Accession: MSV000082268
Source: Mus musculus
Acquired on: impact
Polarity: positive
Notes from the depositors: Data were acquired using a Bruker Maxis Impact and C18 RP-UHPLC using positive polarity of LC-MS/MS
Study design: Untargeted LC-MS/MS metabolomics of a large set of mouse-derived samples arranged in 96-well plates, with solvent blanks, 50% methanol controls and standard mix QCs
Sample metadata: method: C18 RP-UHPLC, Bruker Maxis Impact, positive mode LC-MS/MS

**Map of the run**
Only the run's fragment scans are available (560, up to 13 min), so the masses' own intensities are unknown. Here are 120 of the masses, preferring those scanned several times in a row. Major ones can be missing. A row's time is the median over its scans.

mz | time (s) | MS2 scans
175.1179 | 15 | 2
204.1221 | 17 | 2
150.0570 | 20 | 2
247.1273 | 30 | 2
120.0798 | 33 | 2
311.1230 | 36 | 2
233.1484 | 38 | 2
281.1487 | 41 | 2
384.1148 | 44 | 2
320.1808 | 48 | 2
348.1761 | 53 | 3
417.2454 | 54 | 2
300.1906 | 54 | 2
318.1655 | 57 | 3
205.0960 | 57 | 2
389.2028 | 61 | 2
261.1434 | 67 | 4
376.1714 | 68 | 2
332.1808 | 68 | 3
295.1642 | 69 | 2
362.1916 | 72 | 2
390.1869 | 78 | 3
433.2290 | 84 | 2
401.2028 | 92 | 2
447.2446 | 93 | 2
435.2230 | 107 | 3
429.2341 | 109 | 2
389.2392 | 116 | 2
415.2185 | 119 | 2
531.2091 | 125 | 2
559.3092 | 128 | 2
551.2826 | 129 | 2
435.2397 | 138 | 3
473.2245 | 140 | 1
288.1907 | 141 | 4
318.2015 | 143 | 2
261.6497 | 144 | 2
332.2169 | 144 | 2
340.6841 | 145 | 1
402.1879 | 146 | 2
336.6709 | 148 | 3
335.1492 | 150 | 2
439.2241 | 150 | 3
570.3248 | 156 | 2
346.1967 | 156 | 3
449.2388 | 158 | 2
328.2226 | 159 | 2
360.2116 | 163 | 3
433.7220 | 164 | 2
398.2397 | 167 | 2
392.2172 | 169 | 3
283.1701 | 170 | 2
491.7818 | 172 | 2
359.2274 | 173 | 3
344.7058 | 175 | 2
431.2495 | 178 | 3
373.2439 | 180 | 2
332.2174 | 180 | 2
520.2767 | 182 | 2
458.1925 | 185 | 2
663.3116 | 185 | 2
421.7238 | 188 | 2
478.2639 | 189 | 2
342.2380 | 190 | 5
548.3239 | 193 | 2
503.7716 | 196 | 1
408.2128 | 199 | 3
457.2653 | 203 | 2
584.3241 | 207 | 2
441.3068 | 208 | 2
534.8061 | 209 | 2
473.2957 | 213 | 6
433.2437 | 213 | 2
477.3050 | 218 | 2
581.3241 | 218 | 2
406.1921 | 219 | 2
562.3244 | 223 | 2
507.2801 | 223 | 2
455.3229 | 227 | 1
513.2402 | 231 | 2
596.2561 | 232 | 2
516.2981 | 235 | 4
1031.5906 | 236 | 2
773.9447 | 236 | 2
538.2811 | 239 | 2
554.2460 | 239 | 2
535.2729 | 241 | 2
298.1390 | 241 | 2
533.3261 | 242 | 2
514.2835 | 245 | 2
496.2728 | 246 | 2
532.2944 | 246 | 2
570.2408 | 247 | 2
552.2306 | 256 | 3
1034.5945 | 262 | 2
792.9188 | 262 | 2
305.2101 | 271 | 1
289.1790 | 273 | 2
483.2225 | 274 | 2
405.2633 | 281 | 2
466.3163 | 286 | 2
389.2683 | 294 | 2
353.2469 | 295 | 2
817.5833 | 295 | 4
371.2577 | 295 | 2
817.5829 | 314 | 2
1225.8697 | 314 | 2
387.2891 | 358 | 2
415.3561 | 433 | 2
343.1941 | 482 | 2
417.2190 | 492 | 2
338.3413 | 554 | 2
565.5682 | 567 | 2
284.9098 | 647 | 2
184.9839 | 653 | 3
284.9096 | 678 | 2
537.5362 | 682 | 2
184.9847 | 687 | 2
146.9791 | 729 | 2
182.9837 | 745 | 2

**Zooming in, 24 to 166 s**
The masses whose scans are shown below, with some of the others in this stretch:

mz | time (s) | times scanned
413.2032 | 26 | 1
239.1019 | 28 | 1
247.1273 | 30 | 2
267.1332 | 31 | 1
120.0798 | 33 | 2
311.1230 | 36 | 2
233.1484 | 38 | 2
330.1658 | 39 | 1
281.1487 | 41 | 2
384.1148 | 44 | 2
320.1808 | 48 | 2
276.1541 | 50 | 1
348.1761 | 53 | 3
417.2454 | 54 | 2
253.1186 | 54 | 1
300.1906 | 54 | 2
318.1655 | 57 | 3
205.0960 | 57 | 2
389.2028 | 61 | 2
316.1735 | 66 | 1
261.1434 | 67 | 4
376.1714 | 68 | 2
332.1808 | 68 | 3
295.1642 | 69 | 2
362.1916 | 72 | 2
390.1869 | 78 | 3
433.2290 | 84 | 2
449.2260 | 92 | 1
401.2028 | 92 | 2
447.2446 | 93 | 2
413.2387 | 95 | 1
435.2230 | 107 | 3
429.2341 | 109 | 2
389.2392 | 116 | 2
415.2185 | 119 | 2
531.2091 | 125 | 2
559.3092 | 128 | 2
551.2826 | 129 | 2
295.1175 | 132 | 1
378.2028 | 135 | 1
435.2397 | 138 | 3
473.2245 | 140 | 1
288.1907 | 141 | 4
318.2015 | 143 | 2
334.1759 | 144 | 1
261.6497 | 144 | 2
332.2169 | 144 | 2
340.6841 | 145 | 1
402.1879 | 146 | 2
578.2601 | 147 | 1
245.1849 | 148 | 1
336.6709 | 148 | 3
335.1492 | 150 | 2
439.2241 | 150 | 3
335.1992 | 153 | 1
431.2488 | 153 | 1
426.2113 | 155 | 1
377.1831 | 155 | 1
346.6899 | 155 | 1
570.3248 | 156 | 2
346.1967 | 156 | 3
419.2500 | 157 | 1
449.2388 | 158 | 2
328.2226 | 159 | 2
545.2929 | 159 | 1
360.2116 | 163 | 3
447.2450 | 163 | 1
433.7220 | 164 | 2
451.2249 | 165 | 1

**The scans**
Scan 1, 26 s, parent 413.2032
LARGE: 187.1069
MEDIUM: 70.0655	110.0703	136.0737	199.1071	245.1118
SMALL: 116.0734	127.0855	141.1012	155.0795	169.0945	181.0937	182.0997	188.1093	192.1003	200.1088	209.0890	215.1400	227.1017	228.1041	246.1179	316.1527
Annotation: C18H29N4O7+; most likely C18H28N4O7 as [M+H]+. No structure assigned. Likely class: Polypeptides.
Chance of each structure for C18H28N4O7 [M+H]+: 0.16 CC(NC(=O)C1CCCN1C(=O)C(CCC(=O)O)NC(=O)C1CCCN1)C(=O)O (in silico); 0.03 CC(NC(=O)C1CCCN1C(=O)C1CCCN1C(=O)C(N)CCC(=O)O)C(=O)O (in silico); 0.81 not listed
Peaks: 70.0655 = C4H8N+; 110.0703 = C5H8N3+; 127.0855 = C6H11N2O+; 141.1012 = C7H13N2O+; 187.1069 = C8H15N2O3+; 199.1071 = C9H15N2O3+; 227.1017 = C10H15N2O4+; 245.1118 = C10H17N2O5+

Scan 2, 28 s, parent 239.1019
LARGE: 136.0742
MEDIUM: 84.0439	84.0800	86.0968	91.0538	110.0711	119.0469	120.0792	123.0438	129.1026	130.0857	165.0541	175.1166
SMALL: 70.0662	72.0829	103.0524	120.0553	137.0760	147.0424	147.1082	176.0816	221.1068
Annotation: Formula C11H14N2O4, ion [M+H]+. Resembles Gly-Tyr (NCC(=O)NC(Cc1ccc(O)cc1)C(=O)O) but not peak for peak; possibly an isomer. Class: Carboxylic acids and derivatives.
Peaks: 84.0439 = C4H6NO+; 84.0800 = C5H10N+; 91.0538 = C7H7+; 123.0438 = C7H7O2+; 130.0857 = C6H12NO2+; 136.0742 = C8H10NO+; 147.0424 = C9H7O2+; 165.0541 = C9H9O3+

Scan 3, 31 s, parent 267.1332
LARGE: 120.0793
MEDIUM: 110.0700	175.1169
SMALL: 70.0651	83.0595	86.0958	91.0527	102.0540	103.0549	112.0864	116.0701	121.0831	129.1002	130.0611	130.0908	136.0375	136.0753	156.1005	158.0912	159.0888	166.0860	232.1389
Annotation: [M+H]+ of C13H18N2O4; a weak lead is H-Thr-Phe-OH, CC(O)C(N)C(=O)NC(Cc1ccccc1)C(=O)O or something close to it. Likely class: Carboxylic acids and derivatives.
Chance of each structure for C13H18N2O4 [M+H]+: 0.10 H-Thr-Phe-OH, CC(O)C(N)C(=O)NC(Cc1ccccc1)C(=O)O; 0.90 not listed
Peaks: 70.0651 = C4H8N+; 83.0595 = C4H7N2+; 86.0958 = C5H12N+; 91.0527 = C7H7+; 102.0540 = C4H8NO2+; 116.0701 = C5H10NO2+; 136.0375 = C7H6NO2+; 136.0753 = C8H10NO+; 156.1005 = C8H14NO2+; 166.0860 = C9H12NO2+

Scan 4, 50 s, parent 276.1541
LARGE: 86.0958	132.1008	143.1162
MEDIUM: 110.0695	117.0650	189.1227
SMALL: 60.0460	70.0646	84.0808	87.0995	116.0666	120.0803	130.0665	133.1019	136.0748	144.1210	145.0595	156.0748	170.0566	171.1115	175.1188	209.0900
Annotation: C11H22N3O5+; most likely C11H21N3O5 as [M+H]+. No structure assigned. Likely class: Carboxylic acids and derivatives.
Chance of each structure for C11H21N3O5 [M+H]+: 0.45 Ser-Gly-Leu, CC(C)CC(NC(=O)CNC(=O)C(N)CO)C(=O)O; 0.05 Ser-Gly-Ile, CCC(C)C(NC(=O)CNC(=O)C(N)CO)C(=O)O; 0.50 not listed
Peaks: 70.0646 = C4H8N+; 84.0808 = C5H10N+; 86.0958 = C5H12N+; 110.0695 = C5H8N3+; 117.0650 = C4H9N2O2+; 132.1008 = C6H14NO2+; 136.0748 = C8H10NO+; 143.1162 = C7H15N2O+; 145.0595 = C5H9N2O3+; 171.1115 = C8H15N2O2+; 189.1227 = C8H17N2O3+; 209.0900 = C10H13N2O3+

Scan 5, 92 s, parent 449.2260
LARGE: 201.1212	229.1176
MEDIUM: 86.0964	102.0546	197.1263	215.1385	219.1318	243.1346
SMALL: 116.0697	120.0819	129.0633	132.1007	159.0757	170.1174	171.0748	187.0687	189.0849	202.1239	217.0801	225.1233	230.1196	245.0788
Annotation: C18H33N4O9+; most likely C18H32N4O9 as [M+H]+. No structure assigned.
Peaks: 86.0964 = C5H12N+; 102.0546 = C4H8NO2+; 116.0697 = C5H10NO2+; 132.1007 = C6H14NO2+; 159.0757 = C6H11N2O3+; 171.0748 = C7H11N2O3+; 187.0687 = C7H11N2O4+; 189.0849 = C7H13N2O4+; 197.1263 = C10H17N2O2+; 201.1212 = C9H17N2O3+; 215.1385 = C10H19N2O3+; 217.0801 = C8H13N2O5+; 219.1318 = C9H19N2O4+; 229.1176 = C10H17N2O4+

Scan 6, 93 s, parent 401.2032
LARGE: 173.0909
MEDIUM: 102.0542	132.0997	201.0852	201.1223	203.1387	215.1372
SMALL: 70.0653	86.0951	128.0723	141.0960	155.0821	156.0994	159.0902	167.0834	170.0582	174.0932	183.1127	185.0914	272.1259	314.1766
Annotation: Fragments with one fitting formula: 102.0542 C4H8NO2+, 86.0951 C5H12N+, 70.0653 C4H8N+.

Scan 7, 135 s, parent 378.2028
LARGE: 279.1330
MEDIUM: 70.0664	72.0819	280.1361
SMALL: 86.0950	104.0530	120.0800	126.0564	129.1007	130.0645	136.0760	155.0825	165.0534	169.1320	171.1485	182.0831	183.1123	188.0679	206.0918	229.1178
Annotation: C19H28N3O5+; most likely C19H27N3O5 as [M+H]+. No structure assigned.
Chance of each structure for C19H27N3O5 [M+H]+: 0.47 Val-Pro-Tyr, CC(C)C(N)C(=O)N1CCCC1C(=O)NC(Cc1ccc(O)cc1)C(=O)O; 0.07 Val-Tyr-Pro, CC(C)C(N)C(=O)NC(Cc1ccc(O)cc1)C(=O)N1CCCC1C(=O)O; 0.04 Pro-Val-Tyr, CC(C)C(NC(=O)C1CCCN1)C(=O)NC(Cc1ccc(O)cc1)C(=O)O; 0.03 Pro-Tyr-Val, CC(C)C(NC(=O)C(Cc1ccc(O)cc1)NC(=O)C1CCCN1)C(=O)O; 0.39 not listed
Peaks: 86.0950 = C5H12N+; 129.1007 = C6H13N2O+; 130.0645 = C9H8N+; 165.0534 = C9H9O3+; 169.1320 = C9H17N2O+; 171.1485 = C9H19N2O+; 183.1123 = C9H15N2O2+; 206.0918 = C10H12N3O2+; 229.1178 = C10H17N2O4+; 279.1330 = C14H19N2O4+

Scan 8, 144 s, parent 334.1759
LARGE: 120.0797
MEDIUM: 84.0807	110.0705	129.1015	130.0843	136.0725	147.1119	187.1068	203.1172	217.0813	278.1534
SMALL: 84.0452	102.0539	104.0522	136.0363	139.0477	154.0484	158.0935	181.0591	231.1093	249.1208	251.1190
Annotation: Tentative composition C17H24N3O4+.
Peaks: 84.0807 = C5H10N+; 102.0539 = C4H8NO2+; 110.0705 = C5H8N3+; 129.1015 = C6H13N2O+; 130.0843 = C6H12NO2+; 147.1119 = C6H15N2O2+; 154.0484 = C7H8NO3+; 181.0591 = C8H9N2O3+; 187.1068 = C8H15N2O3+; 203.1172 = C12H15N2O+; 249.1208 = C13H17N2O3+

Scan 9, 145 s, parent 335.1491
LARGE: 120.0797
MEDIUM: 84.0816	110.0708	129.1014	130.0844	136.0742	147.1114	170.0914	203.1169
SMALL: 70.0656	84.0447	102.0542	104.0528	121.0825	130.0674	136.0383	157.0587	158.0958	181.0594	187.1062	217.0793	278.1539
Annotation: Fragments with one fitting formula: 158.0958 C11H12N+, 102.0542 C4H8NO2+, 84.0447 C4H6NO+, 70.0656 C4H8N+.

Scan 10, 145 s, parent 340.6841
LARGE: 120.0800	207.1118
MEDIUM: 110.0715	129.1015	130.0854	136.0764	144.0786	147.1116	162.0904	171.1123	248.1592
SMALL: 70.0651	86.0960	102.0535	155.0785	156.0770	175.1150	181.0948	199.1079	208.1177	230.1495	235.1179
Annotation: Fragments with one fitting formula: 102.0535 C4H8NO2+, 86.0960 C5H12N+, 70.0651 C4H8N+.

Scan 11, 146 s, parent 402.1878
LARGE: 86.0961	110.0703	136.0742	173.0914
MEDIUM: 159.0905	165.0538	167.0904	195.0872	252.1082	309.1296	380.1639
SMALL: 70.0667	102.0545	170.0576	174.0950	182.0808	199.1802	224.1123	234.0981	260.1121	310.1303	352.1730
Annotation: Fragments with one fitting formula: 159.0905 C10H11N2+, 102.0545 C4H8NO2+, 86.0961 C5H12N+.

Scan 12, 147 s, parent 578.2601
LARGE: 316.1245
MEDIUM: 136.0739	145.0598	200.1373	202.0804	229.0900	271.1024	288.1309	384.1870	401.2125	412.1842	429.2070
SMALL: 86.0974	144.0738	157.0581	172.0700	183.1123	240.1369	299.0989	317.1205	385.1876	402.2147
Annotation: C22H40N7O9S+; most likely C22H39N7O9S as [M+H]+. No structure assigned. Likely class: Polypeptides.
Peaks: 136.0739 = C8H10NO+; 145.0598 = C5H9N2O3+; 172.0700 = C6H10N3O3+; 183.1123 = C9H15N2O2+; 200.1373 = C9H18N3O2+; 202.0804 = C7H12N3O4+; 271.1024 = C10H15N4O5+

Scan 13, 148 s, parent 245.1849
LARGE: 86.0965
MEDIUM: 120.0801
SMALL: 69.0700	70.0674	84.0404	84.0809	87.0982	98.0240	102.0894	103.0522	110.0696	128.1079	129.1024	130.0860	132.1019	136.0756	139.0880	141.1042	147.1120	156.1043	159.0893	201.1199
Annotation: [M+H]+ of C12H24N2O3; probably H-Ile-Leu-OH, CCC(C)C(N)C(=O)NC(CC(C)C)C(=O)O or a near isomer. Likely class: Carboxylic acids and derivatives.
Peaks: 69.0700 = C5H9+; 84.0809 = C5H10N+; 86.0965 = C5H12N+; 130.0860 = C6H12NO2+; 132.1019 = C6H14NO2+

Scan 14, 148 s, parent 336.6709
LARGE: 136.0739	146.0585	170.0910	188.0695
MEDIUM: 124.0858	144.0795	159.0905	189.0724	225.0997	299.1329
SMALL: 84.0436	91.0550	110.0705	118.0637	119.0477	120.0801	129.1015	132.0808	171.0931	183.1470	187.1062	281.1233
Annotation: Fragments with one fitting formula: 129.1015 C6H13N2O+, 118.0637 C8H8N+, 84.0436 C4H6NO+.

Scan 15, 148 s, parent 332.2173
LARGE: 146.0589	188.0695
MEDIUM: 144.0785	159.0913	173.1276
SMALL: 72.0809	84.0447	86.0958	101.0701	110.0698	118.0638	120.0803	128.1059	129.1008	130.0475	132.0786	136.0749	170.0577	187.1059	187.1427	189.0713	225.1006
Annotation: Tentative composition C15H30N3O5+.
Peaks: 72.0809 = C4H10N+; 84.0447 = C4H6NO+; 86.0958 = C5H12N+; 101.0701 = C4H9N2O+; 110.0698 = C5H8N3+; 118.0638 = C8H8N+; 128.1059 = C7H14NO+; 129.1008 = C6H13N2O+; 136.0749 = C8H10NO+; 146.0589 = C9H8NO+; 159.0913 = C10H11N2+; 170.0577 = C11H8NO+; 173.1276 = C8H17N2O2+; 187.1059 = C8H15N2O3+; 187.1427 = C9H19N2O2+

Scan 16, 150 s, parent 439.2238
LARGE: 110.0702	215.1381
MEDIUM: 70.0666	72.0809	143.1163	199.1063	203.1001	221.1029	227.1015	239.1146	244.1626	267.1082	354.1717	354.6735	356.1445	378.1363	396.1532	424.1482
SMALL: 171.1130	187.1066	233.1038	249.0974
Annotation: Fragments with one fitting formula: 72.0809 C4H10N+.

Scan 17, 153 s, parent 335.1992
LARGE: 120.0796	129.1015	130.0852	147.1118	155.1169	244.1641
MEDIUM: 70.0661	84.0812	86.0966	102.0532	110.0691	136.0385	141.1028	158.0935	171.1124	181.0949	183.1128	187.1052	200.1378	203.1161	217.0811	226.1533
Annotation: Candidate ion formulas, none certain: C15H31N2O4S+ 0.11. Fragments with one fitting formula: 102.0532 C4H8NO2+, 86.0966 C5H12N+, 84.0812 C5H10N+.

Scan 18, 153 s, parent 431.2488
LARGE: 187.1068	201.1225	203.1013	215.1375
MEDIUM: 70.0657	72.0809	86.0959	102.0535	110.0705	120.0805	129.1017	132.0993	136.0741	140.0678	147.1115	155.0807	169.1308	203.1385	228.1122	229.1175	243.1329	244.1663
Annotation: C19H35N4O7+; most likely C19H34N4O7 as [M+H]+. No structure assigned. This scan alone may not settle the call.
Peaks: 72.0809 = C4H10N+; 86.0959 = C5H12N+; 102.0535 = C4H8NO2+; 110.0705 = C5H8N3+; 129.1017 = C6H13N2O+; 136.0741 = C8H10NO+; 140.0678 = C5H8N4O+•; 147.1115 = C6H15N2O2+; 155.0807 = C7H11N2O2+; 187.1068 = C8H15N2O3+; 201.1225 = C9H17N2O3+; 203.1013 = C8H15N2O4+; 203.1385 = C9H19N2O3+; 215.1375 = C10H19N2O3+; 228.1122 = C13H14N3O+; 229.1175 = C10H17N2O4+; 243.1329 = C11H19N2O4+; 244.1663 = C16H22NO+

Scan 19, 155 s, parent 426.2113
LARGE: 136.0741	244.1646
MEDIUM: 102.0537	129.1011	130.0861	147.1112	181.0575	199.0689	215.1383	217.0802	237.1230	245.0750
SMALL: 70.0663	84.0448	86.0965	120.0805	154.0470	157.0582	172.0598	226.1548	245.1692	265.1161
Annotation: Fragments with one fitting formula: 147.1112 C6H15N2O2+, 130.0861 C6H12NO2+, 102.0537 C4H8NO2+, 86.0965 C5H12N+, 84.0448 C4H6NO+.

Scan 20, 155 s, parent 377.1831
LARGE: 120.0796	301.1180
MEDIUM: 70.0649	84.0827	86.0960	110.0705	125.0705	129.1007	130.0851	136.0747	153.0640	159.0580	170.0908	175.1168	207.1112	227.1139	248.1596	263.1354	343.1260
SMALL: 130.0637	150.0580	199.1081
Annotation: [M+H]+ of C18H24N4O5; a weak lead is Asn-Pro-Phe, NC(=O)CC(N)C(=O)N1CCCC1C(=O)NC(Cc1ccccc1)C(=O)O or something close to it. This scan alone may not settle the call.
Peaks: 70.0649 = C4H8N+; 86.0960 = C5H12N+; 110.0705 = C5H8N3+; 125.0705 = C6H9N2O+; 129.1007 = C6H13N2O+; 130.0637 = C9H8N+; 130.0851 = C6H12NO2+; 136.0747 = C8H10NO+; 153.0640 = C7H9N2O2+; 170.0908 = C7H12N3O2+; 175.1168 = C6H15N4O2+; 199.1081 = C12H13N3+•; 207.1112 = C11H15N2O2+; 227.1139 = C11H17NO4+•; 263.1354 = C14H19N2O3+

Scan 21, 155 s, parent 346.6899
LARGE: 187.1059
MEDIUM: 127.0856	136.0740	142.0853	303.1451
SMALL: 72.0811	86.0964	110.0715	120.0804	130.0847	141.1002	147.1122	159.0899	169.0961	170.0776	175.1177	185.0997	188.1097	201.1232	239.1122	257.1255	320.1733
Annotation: Fragments with one fitting formula: 86.0964 C5H12N+, 72.0811 C4H10N+.

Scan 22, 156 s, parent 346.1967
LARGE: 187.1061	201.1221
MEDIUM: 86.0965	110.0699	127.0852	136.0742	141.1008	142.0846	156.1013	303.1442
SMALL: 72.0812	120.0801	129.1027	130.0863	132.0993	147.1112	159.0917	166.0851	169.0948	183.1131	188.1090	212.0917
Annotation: C15H28N3O6+; most likely C15H27N3O6 as [M+H]+. No structure assigned.
Chance of each structure for C15H27N3O6 [M+H]+: 0.08 Asp-Val-Leu, CC(C)CC(NC(=O)C(NC(=O)C(N)CC(=O)O)C(C)C)C(=O)O; 0.05 Asp-Val-Ile, CCC(C)C(NC(=O)C(NC(=O)C(N)CC(=O)O)C(C)C)C(=O)O; 0.03 Leu-Asp-Val, CC(C)CC(N)C(=O)NC(CC(=O)O)C(=O)NC(C(=O)O)C(C)C; 0.84 not listed
Peaks: 72.0812 = C4H10N+; 86.0965 = C5H12N+; 110.0699 = C5H8N3+; 127.0852 = C6H11N2O+; 130.0863 = C6H12NO2+; 136.0742 = C8H10NO+; 141.1008 = C7H13N2O+; 142.0846 = C7H12NO2+; 147.1112 = C6H15N2O2+; 156.1013 = C8H14NO2+; 166.0851 = C9H12NO2+; 169.0948 = C8H13N2O2+; 187.1061 = C8H15N2O3+; 201.1221 = C9H17N2O3+; 212.0917 = C13H12N2O+•

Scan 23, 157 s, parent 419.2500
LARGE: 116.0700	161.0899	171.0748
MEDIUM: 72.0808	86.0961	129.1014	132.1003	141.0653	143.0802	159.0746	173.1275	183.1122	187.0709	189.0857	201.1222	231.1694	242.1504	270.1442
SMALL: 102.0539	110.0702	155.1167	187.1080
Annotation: [M+H]+ of C18H34N4O7; a weak lead is CC(C)CC(NC(=O)C(NC(=O)C(NC(=O)C(N)CO)C(C)O)C(C)C)C(=O)O or something close to it.
Chance of each structure for C18H34N4O7 [M+H]+: 0.22 CC(C)CC(NC(=O)C(NC(=O)C(NC(=O)C(N)CO)C(C)O)C(C)C)C(=O)O; 0.04 CCC(C)C(NC(=O)C(NC(=O)C(NC(=O)C(N)CO)C(C)O)C(C)C)C(=O)O (in silico); 0.74 not listed
Peaks: 72.0808 = C4H10N+; 86.0961 = C5H12N+; 102.0539 = C4H8NO2+; 110.0702 = C5H8N3+; 116.0700 = C5H10NO2+; 129.1014 = C6H13N2O+; 132.1003 = C6H14NO2+; 141.0653 = C6H9N2O2+; 143.0802 = C6H11N2O2+; 155.1167 = C8H15N2O+; 159.0746 = C6H11N2O3+; 161.0899 = C6H13N2O3+; 171.0748 = C7H11N2O3+; 173.1275 = C8H17N2O2+; 183.1122 = C9H15N2O2+; 187.0709 = C7H11N2O4+; 187.1080 = C11H13N3+•; 189.0857 = C7H13N2O4+; 201.1222 = C9H17N2O3+; 231.1694 = C11H23N2O3+

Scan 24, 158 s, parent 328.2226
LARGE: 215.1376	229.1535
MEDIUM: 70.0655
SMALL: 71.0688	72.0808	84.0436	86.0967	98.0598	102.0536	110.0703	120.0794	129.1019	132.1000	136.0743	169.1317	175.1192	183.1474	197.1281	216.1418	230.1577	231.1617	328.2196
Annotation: [M+H]+ of C16H29N3O4; a weak lead is CCC(C)C(NC(=O)C1CCCN1C(=O)C(N)C(C)C)C(=O)O or something close to it.
Chance of each structure for C16H29N3O4 [M+H]+: 0.32 CCC(C)C(NC(=O)C1CCCN1C(=O)C(N)C(C)C)C(=O)O; 0.21 Diprotin B, CC(C)CC(NC(=O)C1CCCN1C(=O)C(N)C(C)C)C(=O)O; 0.04 Ile-Pro-Val, CCC(C)C(N)C(=O)N1CCCC1C(=O)NC(C(=O)O)C(C)C; 0.43 not listed
Peaks: 70.0655 = C4H8N+; 72.0808 = C4H10N+; 86.0967 = C5H12N+; 110.0703 = C5H8N3+; 169.1317 = C9H17N2O+; 183.1474 = C10H19N2O+; 215.1376 = C10H19N2O3+; 229.1535 = C11H21N2O3+; 328.2196 = C16H30N3O4+ precursor

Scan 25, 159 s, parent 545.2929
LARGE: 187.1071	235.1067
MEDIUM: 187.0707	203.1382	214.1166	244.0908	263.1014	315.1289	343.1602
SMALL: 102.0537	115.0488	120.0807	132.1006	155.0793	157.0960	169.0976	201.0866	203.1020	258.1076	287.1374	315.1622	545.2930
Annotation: Fragments with one fitting formula: 115.0488 C4H7N2O2+, 102.0537 C4H8NO2+.

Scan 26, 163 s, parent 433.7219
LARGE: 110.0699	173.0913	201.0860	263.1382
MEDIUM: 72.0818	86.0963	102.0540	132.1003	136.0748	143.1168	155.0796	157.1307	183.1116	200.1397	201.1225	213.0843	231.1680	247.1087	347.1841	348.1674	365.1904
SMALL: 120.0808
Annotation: Fragments with one fitting formula: 110.0699 C5H8N3+, 102.0540 C4H8NO2+, 86.0963 C5H12N+.

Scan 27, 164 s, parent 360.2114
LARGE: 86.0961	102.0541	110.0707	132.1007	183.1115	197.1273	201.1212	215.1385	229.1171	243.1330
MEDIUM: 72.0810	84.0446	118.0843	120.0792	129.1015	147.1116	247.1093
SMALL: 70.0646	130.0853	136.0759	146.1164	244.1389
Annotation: C16H30N3O6+; most likely C16H29N3O6 as [M+H]+. No structure assigned.
Peaks: 70.0646 = C4H8N+; 72.0810 = C4H10N+; 84.0446 = C4H6NO+; 86.0961 = C5H12N+; 102.0541 = C4H8NO2+; 110.0707 = C5H8N3+; 129.1015 = C6H13N2O+; 130.0853 = C6H12NO2+; 132.1007 = C6H14NO2+; 146.1164 = C7H16NO2+; 147.1116 = C6H15N2O2+; 183.1115 = C9H15N2O2+; 197.1273 = C10H17N2O2+; 201.1212 = C9H17N2O3+; 215.1385 = C10H19N2O3+; 229.1171 = C10H17N2O4+; 243.1330 = C11H19N2O4+

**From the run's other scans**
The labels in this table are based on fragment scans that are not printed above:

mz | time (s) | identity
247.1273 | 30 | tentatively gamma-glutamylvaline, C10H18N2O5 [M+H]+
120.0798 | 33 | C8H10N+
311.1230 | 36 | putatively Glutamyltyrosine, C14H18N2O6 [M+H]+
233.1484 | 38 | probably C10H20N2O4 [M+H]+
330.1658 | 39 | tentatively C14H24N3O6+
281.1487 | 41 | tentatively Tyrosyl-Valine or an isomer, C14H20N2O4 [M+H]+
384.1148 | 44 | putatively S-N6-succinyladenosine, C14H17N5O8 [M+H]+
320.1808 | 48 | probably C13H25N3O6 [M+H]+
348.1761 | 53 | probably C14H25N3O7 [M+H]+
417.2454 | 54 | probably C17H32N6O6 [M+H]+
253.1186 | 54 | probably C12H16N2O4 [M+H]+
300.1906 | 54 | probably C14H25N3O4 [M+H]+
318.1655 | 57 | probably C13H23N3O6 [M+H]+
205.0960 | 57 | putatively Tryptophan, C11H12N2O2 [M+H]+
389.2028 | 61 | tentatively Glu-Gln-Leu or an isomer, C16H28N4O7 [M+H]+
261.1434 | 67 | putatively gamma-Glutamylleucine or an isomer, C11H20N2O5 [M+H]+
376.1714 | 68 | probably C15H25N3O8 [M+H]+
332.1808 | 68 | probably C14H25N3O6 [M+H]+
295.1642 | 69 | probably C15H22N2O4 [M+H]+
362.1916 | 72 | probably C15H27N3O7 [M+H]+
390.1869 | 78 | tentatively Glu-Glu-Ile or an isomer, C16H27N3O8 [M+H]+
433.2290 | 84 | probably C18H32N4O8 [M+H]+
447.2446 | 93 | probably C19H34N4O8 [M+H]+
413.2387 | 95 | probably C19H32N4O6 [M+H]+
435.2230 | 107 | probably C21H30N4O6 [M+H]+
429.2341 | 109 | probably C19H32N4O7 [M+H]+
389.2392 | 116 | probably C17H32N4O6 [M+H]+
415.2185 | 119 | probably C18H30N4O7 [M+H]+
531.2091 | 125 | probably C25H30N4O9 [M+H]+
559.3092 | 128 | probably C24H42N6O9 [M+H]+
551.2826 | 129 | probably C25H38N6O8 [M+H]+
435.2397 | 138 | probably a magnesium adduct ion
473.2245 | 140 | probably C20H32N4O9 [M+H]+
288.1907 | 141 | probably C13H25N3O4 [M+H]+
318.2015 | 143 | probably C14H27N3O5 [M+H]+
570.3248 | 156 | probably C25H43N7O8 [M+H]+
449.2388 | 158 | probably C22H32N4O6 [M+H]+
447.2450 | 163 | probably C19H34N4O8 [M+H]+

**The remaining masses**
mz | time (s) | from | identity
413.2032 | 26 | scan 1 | probably C18H28N4O7 [M+H]+
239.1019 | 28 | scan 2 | tentatively Gly-Tyr or an isomer, C11H14N2O4 [M+H]+
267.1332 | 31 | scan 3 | tentatively H-Thr-Phe-OH or an isomer, C13H18N2O4 [M+H]+
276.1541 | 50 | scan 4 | probably C11H21N3O5 [M+H]+
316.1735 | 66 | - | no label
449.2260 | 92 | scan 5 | probably C18H32N4O9 [M+H]+
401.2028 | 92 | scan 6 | no label
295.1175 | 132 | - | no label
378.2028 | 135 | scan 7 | probably C19H27N3O5 [M+H]+
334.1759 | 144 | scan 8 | tentatively C17H24N3O4+
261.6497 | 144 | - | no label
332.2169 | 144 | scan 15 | tentatively C15H30N3O5+
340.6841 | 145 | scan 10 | no label
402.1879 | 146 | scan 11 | no label
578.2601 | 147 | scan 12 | probably C22H39N7O9S [M+H]+
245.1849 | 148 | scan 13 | likely H-Ile-Leu-OH or an isomer, C12H24N2O3 [M+H]+
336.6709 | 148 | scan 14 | no label
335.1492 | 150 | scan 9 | no label
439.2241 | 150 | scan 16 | no label
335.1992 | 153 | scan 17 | no label
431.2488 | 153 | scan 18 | probably C19H34N4O7 [M+H]+
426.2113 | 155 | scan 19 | no label
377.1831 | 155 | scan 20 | tentatively Asn-Pro-Phe or an isomer, C18H24N4O5 [M+H]+
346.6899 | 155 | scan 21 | no label
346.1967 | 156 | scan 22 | probably C15H27N3O6 [M+H]+
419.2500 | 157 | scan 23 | tentatively CC(C)CC(NC(=O)C(NC(=O)C(NC(=O)C(N)CO)C(C)O)C(C)C)C(=O)O or an isomer, C18H34N4O7 [M+H]+
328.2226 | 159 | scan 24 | tentatively CCC(C)C(NC(=O)C1CCCN1C(=O)C(N)C(C)C)C(=O)O or an isomer, C16H29N3O4 [M+H]+
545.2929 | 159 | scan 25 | no label
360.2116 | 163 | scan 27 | probably C16H29N3O6 [M+H]+
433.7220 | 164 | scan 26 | no label
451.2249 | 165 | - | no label